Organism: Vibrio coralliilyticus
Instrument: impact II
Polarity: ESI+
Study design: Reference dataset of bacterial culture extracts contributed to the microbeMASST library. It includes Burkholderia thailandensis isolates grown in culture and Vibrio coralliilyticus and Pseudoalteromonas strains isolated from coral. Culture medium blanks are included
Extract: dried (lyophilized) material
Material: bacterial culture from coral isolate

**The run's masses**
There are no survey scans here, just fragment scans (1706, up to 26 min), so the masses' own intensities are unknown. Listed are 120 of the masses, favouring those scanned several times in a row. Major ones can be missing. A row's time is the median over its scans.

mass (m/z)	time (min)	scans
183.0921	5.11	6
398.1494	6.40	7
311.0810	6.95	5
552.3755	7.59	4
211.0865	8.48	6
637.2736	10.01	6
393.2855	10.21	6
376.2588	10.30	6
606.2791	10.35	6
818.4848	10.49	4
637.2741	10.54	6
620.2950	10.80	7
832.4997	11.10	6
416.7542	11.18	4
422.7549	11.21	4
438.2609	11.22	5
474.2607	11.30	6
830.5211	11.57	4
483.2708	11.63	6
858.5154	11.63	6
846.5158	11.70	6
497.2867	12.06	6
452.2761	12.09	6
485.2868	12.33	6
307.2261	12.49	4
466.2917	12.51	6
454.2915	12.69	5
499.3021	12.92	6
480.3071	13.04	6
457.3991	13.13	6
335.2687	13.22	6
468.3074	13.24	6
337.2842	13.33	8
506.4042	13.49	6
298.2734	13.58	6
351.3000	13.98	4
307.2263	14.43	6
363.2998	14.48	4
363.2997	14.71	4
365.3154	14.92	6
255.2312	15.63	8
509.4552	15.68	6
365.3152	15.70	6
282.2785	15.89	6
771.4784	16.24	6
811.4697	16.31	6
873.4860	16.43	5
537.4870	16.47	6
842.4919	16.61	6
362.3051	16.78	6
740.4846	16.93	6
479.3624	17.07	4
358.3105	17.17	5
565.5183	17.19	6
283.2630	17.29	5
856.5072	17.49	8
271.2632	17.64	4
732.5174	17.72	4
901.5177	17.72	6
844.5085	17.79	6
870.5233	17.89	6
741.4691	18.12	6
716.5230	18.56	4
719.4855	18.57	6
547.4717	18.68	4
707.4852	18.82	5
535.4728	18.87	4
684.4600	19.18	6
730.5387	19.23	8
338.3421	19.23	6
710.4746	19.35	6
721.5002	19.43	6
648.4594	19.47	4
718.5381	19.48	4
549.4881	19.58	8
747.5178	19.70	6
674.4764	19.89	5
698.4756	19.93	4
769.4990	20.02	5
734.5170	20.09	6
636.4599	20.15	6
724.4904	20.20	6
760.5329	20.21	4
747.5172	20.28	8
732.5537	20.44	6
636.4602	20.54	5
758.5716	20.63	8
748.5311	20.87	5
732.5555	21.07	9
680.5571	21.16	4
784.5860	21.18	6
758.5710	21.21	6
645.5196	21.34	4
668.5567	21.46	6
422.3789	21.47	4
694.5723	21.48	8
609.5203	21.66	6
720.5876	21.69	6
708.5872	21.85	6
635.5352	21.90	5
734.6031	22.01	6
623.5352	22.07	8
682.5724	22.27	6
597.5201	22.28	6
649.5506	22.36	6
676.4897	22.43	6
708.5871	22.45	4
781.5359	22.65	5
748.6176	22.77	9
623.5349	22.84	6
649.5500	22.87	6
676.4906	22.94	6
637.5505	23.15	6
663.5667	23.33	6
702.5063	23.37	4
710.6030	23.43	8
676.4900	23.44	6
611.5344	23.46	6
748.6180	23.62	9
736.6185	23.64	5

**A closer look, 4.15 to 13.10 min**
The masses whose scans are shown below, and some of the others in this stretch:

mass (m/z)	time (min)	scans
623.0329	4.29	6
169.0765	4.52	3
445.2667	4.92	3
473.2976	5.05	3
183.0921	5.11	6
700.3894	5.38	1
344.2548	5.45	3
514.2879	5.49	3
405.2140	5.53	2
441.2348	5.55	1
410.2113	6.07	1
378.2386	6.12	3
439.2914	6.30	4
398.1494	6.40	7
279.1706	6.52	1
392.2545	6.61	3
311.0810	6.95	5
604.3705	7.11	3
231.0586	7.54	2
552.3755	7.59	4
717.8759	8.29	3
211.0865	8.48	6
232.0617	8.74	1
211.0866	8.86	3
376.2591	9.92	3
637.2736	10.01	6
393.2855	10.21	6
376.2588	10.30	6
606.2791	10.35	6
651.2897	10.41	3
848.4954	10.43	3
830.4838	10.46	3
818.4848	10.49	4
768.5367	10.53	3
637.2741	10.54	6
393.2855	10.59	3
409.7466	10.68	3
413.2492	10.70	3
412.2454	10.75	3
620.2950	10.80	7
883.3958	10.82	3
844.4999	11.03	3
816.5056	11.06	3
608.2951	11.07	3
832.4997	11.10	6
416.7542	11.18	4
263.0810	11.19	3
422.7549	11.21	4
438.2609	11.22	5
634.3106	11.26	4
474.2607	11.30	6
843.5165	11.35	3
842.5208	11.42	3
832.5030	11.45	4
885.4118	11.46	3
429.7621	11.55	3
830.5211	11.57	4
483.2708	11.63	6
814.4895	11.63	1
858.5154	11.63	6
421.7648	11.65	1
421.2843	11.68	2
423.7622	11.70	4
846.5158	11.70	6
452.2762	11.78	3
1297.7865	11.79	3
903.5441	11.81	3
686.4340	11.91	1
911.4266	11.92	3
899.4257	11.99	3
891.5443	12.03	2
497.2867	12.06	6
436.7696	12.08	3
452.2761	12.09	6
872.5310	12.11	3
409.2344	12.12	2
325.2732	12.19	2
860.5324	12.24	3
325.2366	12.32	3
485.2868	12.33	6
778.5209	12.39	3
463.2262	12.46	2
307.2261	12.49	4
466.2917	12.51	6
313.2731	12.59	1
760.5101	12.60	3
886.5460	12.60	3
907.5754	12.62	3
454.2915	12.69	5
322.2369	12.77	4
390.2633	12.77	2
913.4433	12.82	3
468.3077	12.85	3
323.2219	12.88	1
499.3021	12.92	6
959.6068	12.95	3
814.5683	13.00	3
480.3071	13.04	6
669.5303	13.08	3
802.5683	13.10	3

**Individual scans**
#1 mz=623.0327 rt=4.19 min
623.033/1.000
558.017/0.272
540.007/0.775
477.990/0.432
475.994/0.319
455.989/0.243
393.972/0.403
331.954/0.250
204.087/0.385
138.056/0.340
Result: Not annotated.

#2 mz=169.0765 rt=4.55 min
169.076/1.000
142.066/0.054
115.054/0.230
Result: [M+H]+ of C11H8N2; best candidate, uncertain: Norharman, c1ccc2c(c1)[nH]c1cnccc12. Confidence 0.54. Likely class: Indoles and derivatives.
Peak assignments: 169.076 precursor | 142.066 C10H8N+ | 115.054 C9H7+
Structure candidates for C11H8N2 [M+H]+, most likely first: Norharman, c1ccc2c(c1)[nH]c1cnccc12 0.54 | 5-Carboline, c1ccc2c(c1)[nH]c1ccncc12 0.04 | something else 0.42

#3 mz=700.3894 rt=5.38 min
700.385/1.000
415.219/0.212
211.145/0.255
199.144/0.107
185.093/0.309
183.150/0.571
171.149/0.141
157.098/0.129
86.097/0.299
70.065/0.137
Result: By mass alone: 86.097 C5H12N+, 70.065 C4H8N+.

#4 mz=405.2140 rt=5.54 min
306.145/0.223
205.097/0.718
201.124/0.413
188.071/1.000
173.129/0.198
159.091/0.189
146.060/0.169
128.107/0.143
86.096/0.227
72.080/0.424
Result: [M+H]+ of C20H28N4O5; probably CC(C)C(N)C(=O)NC(C(=O)NC(Cc1c[nH]c2ccccc12)C(=O)O)C(C)O or a near isomer. Confidence 0.72. Likely class: Polypeptides.
Peak assignments: 306.145 C15H20N3O4+ | 205.097 C11H13N2O2+ | 201.124 C9H17N2O3+ | 188.071 C11H10NO2+ | 173.129 C8H17N2O2+ | 159.091 C10H11N2+ | 146.060 C9H8NO+ | 128.107 C7H14NO+ | 86.096 C5H12N+ | 72.080 C4H10N+

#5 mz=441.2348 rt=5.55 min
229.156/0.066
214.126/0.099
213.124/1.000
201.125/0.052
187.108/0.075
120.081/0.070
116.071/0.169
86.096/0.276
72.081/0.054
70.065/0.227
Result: Ion C20H33N4O7+, likely [M+H]+ of C20H32N4O7; structure open. Confidence 0.87. Likely class: Polypeptides.
Peak assignments: 229.156 C11H21N2O3+ | 213.124 C10H17N2O3+ | 187.108 C8H15N2O3+ | 120.081 C8H10N+ | 116.071 C5H10NO2+ | 86.096 C5H12N+ | 72.081 C4H10N+ | 70.065 C4H8N+
Structure candidates for C20H32N4O7 [M+H]+, most likely first: CCC(C)C(NC(=O)C(N)CC(=O)O)C(=O)N1CCCC1C(=O)N1CCCC1C(=O)O (in silico) 0.04 | CC(C)CC(N)C(=O)NC(CC(=O)O)C(=O)N1CCCC1C(=O)N1CCCC1C(=O)O (in silico) 0.03 | CC(C)CC(NC(=O)C(N)CC(=O)O)C(=O)N1CCCC1C(=O)N1CCCC1C(=O)O (in silico) 0.03 | something else 0.90

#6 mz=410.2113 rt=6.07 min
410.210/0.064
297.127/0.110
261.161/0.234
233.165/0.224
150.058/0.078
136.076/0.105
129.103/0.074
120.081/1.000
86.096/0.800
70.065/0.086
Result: Ion C20H32N3O4S+, likely [M+H]+ of C20H31N3O4S; structure open. Confidence 0.99. Likely class: Polypeptides.
Peak assignments: 410.210 precursor | 297.127 C14H21N2O3S+ | 261.161 C15H21N2O2+ | 233.165 C14H21N2O+ | 150.058 C5H12NO2S+ | 136.076 C8H10NO+ | 129.103 C6H13N2O+ | 120.081 C8H10N+ | 86.096 C5H12N+ | 70.065 C4H8N+
Structure candidates for C20H31N3O4S [M+H]+, most likely first: Leu-Phe-Met, CSCCC(NC(=O)C(Cc1ccccc1)NC(=O)C(N)CC(C)C)C(=O)O 0.06 | Ile-Phe-Met, CCC(C)C(N)C(=O)NC(Cc1ccccc1)C(=O)NC(CCSC)C(=O)O 0.06 | something else 0.88

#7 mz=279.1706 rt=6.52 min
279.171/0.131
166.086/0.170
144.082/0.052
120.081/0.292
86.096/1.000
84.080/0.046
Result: [M+H]+ of C15H22N2O3; a weak lead is H-Leu-Phe-OH, CC(C)CC(N)C(=O)NC(Cc1ccccc1)C(=O)O or something close to it. Confidence 0.53. Likely class: Carboxylic acids and derivatives.
Peak assignments: 279.171 precursor | 166.086 C9H12NO2+ | 120.081 C8H10N+ | 86.096 C5H12N+ | 84.080 C5H10N+

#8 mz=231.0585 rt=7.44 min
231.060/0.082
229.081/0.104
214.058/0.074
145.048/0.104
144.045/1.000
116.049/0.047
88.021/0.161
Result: [M+H]+ of C12H10N2OS; best candidate, uncertain: 3-(4,5-dihydro-1,3-thiazole-2-carbonyl)-1H-indole, O=C(C1=NCCS1)c1c[nH]c2ccccc12. Confidence 0.56. Likely class: Indoles and derivatives.
Peak assignments: 231.060 precursor | 144.045 C9H6NO+ | 116.049 C8H6N+ | 88.021 C3H6NS+
Structure candidates for C12H10N2OS [M+H]+, most likely first: 3-(4,5-dihydro-1,3-thiazole-2-carbonyl)-1H-indole, O=C(C1=NCCS1)c1c[nH]c2ccccc12 0.56 | something else 0.44

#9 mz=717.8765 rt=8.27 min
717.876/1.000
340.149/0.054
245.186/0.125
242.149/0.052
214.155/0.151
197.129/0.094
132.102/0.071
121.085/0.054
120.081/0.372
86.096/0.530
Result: By mass alone: 120.081 C8H10N+, 86.096 C5H12N+.

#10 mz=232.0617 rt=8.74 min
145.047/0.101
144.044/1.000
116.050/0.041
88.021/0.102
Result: [M+H]+ of C12H10N2OS; best candidate, uncertain: 3-(4,5-dihydro-1,3-thiazole-2-carbonyl)-1H-indole, O=C(C1=NCCS1)c1c[nH]c2ccccc12. Confidence 0.51. Likely class: Indoles and derivatives. The selected precursor is its M+1 isotope peak.

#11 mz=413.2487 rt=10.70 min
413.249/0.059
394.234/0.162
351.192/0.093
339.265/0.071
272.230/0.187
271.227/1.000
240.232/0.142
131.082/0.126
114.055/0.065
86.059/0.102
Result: Tentatively the lipid LPE 13:0 (C18H38NO7P, [M+H]+). The selected precursor is its M+1 isotope peak. Confidence 0.69.

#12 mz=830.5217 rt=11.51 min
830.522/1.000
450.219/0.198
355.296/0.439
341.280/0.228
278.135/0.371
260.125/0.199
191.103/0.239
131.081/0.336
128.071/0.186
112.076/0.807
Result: Ion formula probably C39H72N7O12+. Confidence 0.69.
Peak assignments: 830.522 precursor | 355.296 C20H39N2O3+ | 341.280 C19H37N2O3+ | 131.081 C5H11N2O2+ | 128.071 C6H10NO2+ | 112.076 C6H10NO+

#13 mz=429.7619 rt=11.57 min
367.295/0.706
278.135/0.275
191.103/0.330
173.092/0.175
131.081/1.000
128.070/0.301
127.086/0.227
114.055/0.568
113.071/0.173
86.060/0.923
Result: By mass alone: 173.092 C7H13N2O3+, 131.081 C5H11N2O2+, 114.055 C5H8NO2+, 113.071 C5H9N2O+, 86.060 C4H8NO+.

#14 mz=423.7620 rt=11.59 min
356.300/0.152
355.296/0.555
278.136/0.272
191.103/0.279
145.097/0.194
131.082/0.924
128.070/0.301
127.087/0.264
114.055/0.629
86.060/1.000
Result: By mass alone: 114.055 C5H8NO2+, 86.060 C4H8NO+.

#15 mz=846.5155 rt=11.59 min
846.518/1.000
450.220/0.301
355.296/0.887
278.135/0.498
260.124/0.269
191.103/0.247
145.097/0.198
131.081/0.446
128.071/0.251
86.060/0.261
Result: Ion C39H72N7O13+, likely [M+H]+ of C39H71N7O13; structure open. Confidence 0.80. Likely class: Carboxylic acids and derivatives.
Peak assignments: 846.518 precursor | 355.296 C20H39N2O3+ | 191.103 C7H15N2O4+ | 145.097 C6H13N2O2+ | 131.081 C5H11N2O2+ | 128.071 C6H10NO2+ | 86.060 C4H8NO+
Structure candidates for C39H71N7O13 [M+H]+, most likely first: CCCCCCCCCCCCCCC(=O)NC(CCCN(O)C(C)=O)C(=O)NC(CCCN(O)C(C)=O)C(=O)NC(CO)C(=O)NC(CCCN(O)C(C)=O)C(=O)O (in silico) 0.11 | CC(=O)N(O)CCCC(NC(=O)C(CO)NC(=O)C(CCCN(O)C(C)=O)NC(=O)C(CCCN(O)C(C)=O)NC(=O)CCCCCCCCCCCC(C)C)C(=O)O (in silico) 0.06 | CCC(C)CCCCCCCCCCC(=O)NC(CCCN(O)C(C)=O)C(=O)NC(CCCN(O)C(C)=O)C(=O)NC(CO)C(=O)NC(CCCN(O)C(C)=O)C(=O)O (in silico) 0.03 | something else 0.80

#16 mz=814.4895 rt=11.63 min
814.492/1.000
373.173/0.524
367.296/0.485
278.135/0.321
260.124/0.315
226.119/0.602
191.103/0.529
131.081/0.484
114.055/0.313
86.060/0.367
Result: By mass alone: 131.081 C5H11N2O2+, 114.055 C5H8NO2+, 86.060 C4H8NO+.

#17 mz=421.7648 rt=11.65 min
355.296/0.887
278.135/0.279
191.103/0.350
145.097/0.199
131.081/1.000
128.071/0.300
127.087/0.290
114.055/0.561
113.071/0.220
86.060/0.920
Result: By mass alone: 145.097 C6H13N2O2+, 131.081 C5H11N2O2+, 114.055 C5H8NO2+, 113.071 C5H9N2O+, 86.060 C4H8NO+.

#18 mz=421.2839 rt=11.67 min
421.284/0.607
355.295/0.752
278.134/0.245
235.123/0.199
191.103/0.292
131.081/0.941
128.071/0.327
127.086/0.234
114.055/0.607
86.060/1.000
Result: By mass alone: 131.081 C5H11N2O2+, 114.055 C5H8NO2+, 86.060 C4H8NO+.

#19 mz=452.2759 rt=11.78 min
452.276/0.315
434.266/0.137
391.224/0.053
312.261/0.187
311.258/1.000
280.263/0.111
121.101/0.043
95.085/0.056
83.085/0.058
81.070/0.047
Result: [M+H]+ of LPE 16:1, C21H42NO7P (rule-based lipid annotation).
Peak assignments: 452.276 precursor | 434.266 C21H41NO6P+ | 391.224 C19H36O6P+ | 311.258 C19H35O3+ | 280.263 C18H34NO+ | 121.101 C9H13+ | 95.085 C7H11+ | 83.085 C6H11+ | 81.070 C6H9+

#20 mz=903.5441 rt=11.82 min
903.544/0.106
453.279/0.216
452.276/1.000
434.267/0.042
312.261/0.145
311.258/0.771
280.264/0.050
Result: Appears at about the same time as scan 19, and the two masses fit one molecule, C21H42NO7P, as [M+H]+ there and [2M+H]+ here. That would make the ion C42H85N2O14P2+.
Peak assignments: 903.544 precursor | 311.258 C19H35O3+ | 280.264 C18H34NO+

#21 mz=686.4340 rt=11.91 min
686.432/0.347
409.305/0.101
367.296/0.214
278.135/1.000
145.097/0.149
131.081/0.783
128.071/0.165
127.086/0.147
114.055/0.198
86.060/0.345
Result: By mass alone: 131.081 C5H11N2O2+, 114.055 C5H8NO2+, 86.060 C4H8NO+.

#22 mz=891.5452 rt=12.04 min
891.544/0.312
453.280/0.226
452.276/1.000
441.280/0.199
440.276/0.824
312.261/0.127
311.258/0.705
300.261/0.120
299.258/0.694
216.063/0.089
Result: Ion formula probably C41H76N7O14+. The selected precursor is its M+1 isotope peak. Confidence 0.64.

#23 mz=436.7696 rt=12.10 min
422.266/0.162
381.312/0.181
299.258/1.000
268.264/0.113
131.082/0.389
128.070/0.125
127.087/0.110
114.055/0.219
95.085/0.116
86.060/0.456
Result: By mass alone: 127.087 C6H11N2O+, 114.055 C5H8NO2+, 95.085 C7H11+, 86.060 C4H8NO+.

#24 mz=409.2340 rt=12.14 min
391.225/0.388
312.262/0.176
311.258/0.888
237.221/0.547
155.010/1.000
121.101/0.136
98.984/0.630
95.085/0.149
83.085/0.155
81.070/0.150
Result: Tentatively the lipid LPA 16:1 (C19H37O7P, [M+H]+). Confidence 0.56.
Peak assignments: 391.225 C19H36O6P+ | 311.258 C19H35O3+ | 237.221 C16H29O+ | 155.010 C3H8O5P+ | 121.101 C9H13+ | 98.984 H4O4P+ | 95.085 C7H11+ | 83.085 C6H11+ | 81.070 C6H9+

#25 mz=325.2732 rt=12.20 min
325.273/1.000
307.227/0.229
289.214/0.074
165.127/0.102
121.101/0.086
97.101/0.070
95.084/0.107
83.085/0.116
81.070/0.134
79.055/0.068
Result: Ion formula probably C20H37O3+. Confidence 0.59.
Peak assignments: 325.273 precursor | 165.127 C11H17O+ | 121.101 C9H13+ | 97.101 C7H13+ | 83.085 C6H11+ | 81.070 C6H9+ | 79.055 C6H7+

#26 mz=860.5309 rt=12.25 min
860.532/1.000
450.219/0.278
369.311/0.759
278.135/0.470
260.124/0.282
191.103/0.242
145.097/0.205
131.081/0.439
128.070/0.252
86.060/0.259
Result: Ion C40H74N7O13+, likely [M+H]+ of C40H73N7O13; structure open. Confidence 0.84.
Peak assignments: 860.532 precursor | 369.311 C21H41N2O3+ | 191.103 C7H15N2O4+ | 145.097 C6H13N2O2+ | 131.081 C5H11N2O2+ | 128.070 C6H10NO2+ | 86.060 C4H8NO+
Structure candidates for C40H73N7O13 [M+H]+, most likely first: CCCCCCCCCCCCCCCC(=O)NC(CCCN(O)C(C)=O)C(=O)NC(CCCN(O)C(C)=O)C(=O)NC(CO)C(=O)NC(CCCN(O)C(C)=O)C(=O)O (in silico) 0.20 | something else 0.80

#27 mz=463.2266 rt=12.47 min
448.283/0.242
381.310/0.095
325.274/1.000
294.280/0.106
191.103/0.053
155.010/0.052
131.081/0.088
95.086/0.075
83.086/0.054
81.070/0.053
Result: By mass alone: 131.081 C5H11N2O2+, 95.086 C7H11+, 83.086 C6H11+, 81.070 C6H9+.

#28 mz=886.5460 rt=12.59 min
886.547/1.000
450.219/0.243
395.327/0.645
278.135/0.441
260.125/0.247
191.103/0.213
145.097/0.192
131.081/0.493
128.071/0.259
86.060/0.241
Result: By mass alone: 131.081 C5H11N2O2+, 86.060 C4H8NO+.

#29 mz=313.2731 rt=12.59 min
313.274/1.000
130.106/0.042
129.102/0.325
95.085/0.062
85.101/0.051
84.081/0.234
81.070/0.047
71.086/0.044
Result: By mass alone: 95.085 C7H11+, 85.101 C6H13+, 84.081 C5H10N+, 81.070 C6H9+, 71.086 C5H11+.

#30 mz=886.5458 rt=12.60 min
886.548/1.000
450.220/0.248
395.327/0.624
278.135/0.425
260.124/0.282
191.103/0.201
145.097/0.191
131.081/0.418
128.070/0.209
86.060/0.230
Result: By mass alone: 131.081 C5H11N2O2+, 86.060 C4H8NO+.

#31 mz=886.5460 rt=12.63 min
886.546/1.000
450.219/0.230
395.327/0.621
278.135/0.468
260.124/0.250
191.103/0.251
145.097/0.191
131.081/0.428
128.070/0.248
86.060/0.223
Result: By mass alone: 145.097 C6H13N2O2+, 131.081 C5H11N2O2+, 86.060 C4H8NO+.

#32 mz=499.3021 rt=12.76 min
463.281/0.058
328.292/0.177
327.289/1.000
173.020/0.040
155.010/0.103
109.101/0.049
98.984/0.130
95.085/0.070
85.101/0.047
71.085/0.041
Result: Tentatively the lipid LPG 17:0 (C23H47O9P, [M+H]+). Confidence 0.96.
Peak assignments: 463.281 C23H44O7P+ | 327.289 C20H39O3+ | 173.020 C3H10O6P+ | 155.010 C3H8O5P+ | 109.101 C8H13+ | 98.984 H4O4P+ | 95.085 C7H11+ | 85.101 C6H13+ | 71.085 C5H11+

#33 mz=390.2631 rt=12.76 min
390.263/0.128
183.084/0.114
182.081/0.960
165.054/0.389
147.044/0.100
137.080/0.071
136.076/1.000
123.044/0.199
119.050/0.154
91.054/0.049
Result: Tentatively the lipid FA 14:1 amide of tyrosine (C23H35NO4, [M+H]+). Confidence 0.66.
Peak assignments: 390.263 precursor | 182.081 C9H12NO3+ | 165.054 C9H9O3+ | 147.044 C9H7O2+ | 136.076 C8H10NO+ | 123.044 C7H7O2+ | 119.050 C8H7O+ | 91.054 C7H7+

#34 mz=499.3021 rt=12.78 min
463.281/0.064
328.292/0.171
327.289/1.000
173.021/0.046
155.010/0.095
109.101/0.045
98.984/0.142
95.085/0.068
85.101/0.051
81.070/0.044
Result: Tentatively the lipid LPG 17:0 (C23H47O9P, [M+H]+). Confidence 0.95.
Peak assignments: 463.281 C23H44O7P+ | 327.289 C20H39O3+ | 173.021 C3H10O6P+ | 155.010 C3H8O5P+ | 109.101 C8H13+ | 98.984 H4O4P+ | 95.085 C7H11+ | 85.101 C6H13+ | 81.070 C6H9+

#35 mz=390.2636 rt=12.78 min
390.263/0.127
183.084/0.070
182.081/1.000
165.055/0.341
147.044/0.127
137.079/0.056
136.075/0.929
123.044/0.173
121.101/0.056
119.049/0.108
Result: Tentatively the lipid FA 14:1 amide of tyrosine (C23H35NO4, [M+H]+). Confidence 0.66.
Peak assignments: 390.263 precursor | 182.081 C9H12NO3+ | 165.055 C9H9O3+ | 147.044 C9H7O2+ | 136.075 C8H10NO+ | 123.044 C7H7O2+ | 121.101 C9H13+ | 119.049 C8H7O+

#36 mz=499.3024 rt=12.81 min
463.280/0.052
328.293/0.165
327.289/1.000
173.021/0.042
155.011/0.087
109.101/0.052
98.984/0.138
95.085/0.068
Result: Tentatively the lipid LPG 17:0 (C23H47O9P, [M+H]+). Confidence 0.95.
Peak assignments: 463.280 C23H44O7P+ | 327.289 C20H39O3+ | 173.021 C3H10O6P+ | 155.011 C3H8O5P+ | 109.101 C8H13+ | 98.984 H4O4P+ | 95.085 C7H11+

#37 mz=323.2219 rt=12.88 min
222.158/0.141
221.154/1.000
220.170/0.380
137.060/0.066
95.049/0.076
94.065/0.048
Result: Ion formula probably C19H31O4+. Confidence 0.60.
Peak assignments: 221.154 C14H21O2+ | 137.060 C8H9O2+ | 95.049 C6H7O+

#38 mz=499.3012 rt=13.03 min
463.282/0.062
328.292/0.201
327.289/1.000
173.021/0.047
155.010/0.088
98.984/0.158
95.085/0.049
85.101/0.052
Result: Tentatively the lipid LPG 17:0 (C23H47O9P, [M+H]+). Confidence 0.95.
Peak assignments: 463.282 C23H44O7P+ | 327.289 C20H39O3+ | 173.021 C3H10O6P+ | 155.010 C3H8O5P+ | 98.984 H4O4P+ | 95.085 C7H11+ | 85.101 C6H13+

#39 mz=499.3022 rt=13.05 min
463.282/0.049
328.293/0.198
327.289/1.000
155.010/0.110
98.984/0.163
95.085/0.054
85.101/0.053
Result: Tentatively the lipid LPG 17:0 (C23H47O9P, [M+H]+). Confidence 0.95.
Peak assignments: 463.282 C23H44O7P+ | 327.289 C20H39O3+ | 155.010 C3H8O5P+ | 98.984 H4O4P+ | 95.085 C7H11+ | 85.101 C6H13+

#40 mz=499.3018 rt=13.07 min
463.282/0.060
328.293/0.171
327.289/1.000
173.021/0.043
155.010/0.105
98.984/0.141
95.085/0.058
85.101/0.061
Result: Tentatively the lipid LPG 17:0 (C23H47O9P, [M+H]+). Confidence 0.95.
Peak assignments: 463.282 C23H44O7P+ | 327.289 C20H39O3+ | 173.021 C3H10O6P+ | 155.010 C3H8O5P+ | 98.984 H4O4P+ | 95.085 C7H11+ | 85.101 C6H13+

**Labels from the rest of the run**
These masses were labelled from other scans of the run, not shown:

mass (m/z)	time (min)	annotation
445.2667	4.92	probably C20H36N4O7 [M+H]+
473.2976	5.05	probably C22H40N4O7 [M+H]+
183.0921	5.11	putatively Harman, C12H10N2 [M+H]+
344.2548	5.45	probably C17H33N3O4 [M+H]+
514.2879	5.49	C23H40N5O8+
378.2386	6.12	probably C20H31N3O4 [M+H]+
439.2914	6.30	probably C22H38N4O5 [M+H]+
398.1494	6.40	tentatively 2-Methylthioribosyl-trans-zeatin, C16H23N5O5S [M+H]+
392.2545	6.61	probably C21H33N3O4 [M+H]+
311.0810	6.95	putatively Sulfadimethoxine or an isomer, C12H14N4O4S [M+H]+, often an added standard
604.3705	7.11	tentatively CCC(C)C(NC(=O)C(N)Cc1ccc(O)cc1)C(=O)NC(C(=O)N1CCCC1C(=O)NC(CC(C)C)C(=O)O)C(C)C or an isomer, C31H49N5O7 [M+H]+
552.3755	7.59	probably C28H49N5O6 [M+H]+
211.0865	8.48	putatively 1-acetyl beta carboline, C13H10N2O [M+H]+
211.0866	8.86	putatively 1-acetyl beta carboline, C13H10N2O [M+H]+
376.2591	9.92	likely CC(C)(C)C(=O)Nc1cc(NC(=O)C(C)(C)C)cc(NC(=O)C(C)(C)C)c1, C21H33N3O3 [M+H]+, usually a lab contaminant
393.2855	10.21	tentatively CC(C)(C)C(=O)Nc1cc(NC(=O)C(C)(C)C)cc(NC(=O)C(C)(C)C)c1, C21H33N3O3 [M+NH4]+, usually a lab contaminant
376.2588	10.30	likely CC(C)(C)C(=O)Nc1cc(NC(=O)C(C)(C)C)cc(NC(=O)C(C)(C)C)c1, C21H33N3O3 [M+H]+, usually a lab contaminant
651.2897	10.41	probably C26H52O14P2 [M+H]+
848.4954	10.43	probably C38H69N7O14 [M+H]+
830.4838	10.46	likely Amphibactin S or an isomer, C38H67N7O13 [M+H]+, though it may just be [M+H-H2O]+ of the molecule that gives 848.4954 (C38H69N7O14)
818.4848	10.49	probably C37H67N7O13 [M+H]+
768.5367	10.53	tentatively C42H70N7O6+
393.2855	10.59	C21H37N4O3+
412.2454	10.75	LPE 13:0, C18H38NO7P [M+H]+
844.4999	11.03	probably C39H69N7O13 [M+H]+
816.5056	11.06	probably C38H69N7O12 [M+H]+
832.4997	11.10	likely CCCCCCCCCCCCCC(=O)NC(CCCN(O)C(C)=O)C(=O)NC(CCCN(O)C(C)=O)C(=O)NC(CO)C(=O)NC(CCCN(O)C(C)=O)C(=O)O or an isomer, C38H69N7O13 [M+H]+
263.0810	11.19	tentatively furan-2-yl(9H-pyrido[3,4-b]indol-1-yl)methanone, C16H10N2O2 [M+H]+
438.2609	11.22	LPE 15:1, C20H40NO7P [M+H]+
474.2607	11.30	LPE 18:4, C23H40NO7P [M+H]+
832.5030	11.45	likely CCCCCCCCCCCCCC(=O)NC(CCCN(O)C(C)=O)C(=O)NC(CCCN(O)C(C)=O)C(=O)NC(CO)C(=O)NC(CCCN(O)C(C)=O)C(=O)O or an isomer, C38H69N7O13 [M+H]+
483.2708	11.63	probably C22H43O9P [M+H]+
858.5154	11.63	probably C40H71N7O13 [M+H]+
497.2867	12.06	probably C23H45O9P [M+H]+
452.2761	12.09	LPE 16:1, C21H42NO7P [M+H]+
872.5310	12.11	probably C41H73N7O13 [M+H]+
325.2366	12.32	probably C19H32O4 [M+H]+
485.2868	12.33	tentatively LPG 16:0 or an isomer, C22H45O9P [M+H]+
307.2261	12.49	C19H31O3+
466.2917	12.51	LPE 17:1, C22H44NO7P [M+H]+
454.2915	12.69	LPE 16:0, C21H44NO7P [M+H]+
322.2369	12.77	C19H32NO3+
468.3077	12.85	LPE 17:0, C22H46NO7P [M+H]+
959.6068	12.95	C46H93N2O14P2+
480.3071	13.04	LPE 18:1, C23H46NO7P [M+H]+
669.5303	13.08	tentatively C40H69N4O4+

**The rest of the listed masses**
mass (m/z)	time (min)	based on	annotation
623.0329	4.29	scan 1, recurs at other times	unknown (perhaps background, or a peak's tail)
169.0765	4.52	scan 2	tentatively Norharman, C11H8N2 [M+H]+
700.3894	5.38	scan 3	unknown
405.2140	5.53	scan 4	likely CC(C)C(N)C(=O)NC(C(=O)NC(Cc1c[nH]c2ccccc12)C(=O)O)C(C)O or an isomer, C20H28N4O5 [M+H]+
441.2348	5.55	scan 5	probably C20H32N4O7 [M+H]+
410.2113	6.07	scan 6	probably C20H31N3O4S [M+H]+
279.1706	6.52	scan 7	tentatively H-Leu-Phe-OH or an isomer, C15H22N2O3 [M+H]+
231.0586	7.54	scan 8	tentatively 3-(4,5-dihydro-1,3-thiazole-2-carbonyl)-1H-indole, C12H10N2OS [M+H]+
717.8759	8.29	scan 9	unknown
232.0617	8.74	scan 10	perhaps an isotope peak of C12H11N2OS+
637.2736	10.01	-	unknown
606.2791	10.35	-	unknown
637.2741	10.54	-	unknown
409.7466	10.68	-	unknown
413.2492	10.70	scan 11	perhaps an isotope peak of C18H39NO7P+
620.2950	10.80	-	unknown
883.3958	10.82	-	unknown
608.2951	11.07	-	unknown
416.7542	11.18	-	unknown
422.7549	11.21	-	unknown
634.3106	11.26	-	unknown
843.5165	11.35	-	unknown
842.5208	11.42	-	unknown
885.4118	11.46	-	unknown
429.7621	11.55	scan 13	unknown
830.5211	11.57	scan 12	tentatively C39H72N7O12+
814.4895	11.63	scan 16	unknown
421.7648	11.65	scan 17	unknown
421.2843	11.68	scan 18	unknown
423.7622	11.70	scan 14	unknown
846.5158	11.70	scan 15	probably C39H71N7O13 [M+H]+
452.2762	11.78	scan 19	LPE 16:1, C21H42NO7P [M+H]+
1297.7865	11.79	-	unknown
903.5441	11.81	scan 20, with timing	probably [2M+H]+ of the molecule that gives 452.2762 (LPE 16:1)
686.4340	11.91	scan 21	unknown
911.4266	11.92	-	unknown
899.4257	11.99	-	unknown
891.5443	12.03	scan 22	perhaps an isotope peak of C41H76N7O14+
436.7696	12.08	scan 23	unknown
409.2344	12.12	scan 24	tentatively LPA 16:1, C19H37O7P [M+H]+
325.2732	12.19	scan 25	tentatively C20H37O3+
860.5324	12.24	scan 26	probably C40H73N7O13 [M+H]+
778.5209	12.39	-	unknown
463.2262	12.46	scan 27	unknown
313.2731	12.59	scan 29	unknown
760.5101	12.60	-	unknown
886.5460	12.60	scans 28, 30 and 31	unknown
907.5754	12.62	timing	probably [2M+H]+ of the molecule that gives 454.2915 (LPE 16:0)
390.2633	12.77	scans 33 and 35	tentatively FA 14:1 amide of tyrosine, C23H35NO4 [M+H]+
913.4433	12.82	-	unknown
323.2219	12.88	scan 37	tentatively C19H31O4+
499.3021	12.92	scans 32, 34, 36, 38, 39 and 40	tentatively LPG 17:0, C23H47O9P [M+H]+
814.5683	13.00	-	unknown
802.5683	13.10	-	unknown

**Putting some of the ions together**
- At 11.78 min, 2 masses probably come from one molecule, LPE 16:1 (C21H42NO7P): 452.2762 [M+H]+ and 903.5441 [2M+H]+.
- At 12.69 min, 2 masses probably come from one molecule, LPE 16:0 (C21H44NO7P): 454.2915 [M+H]+ and 907.5754 [2M+H]+.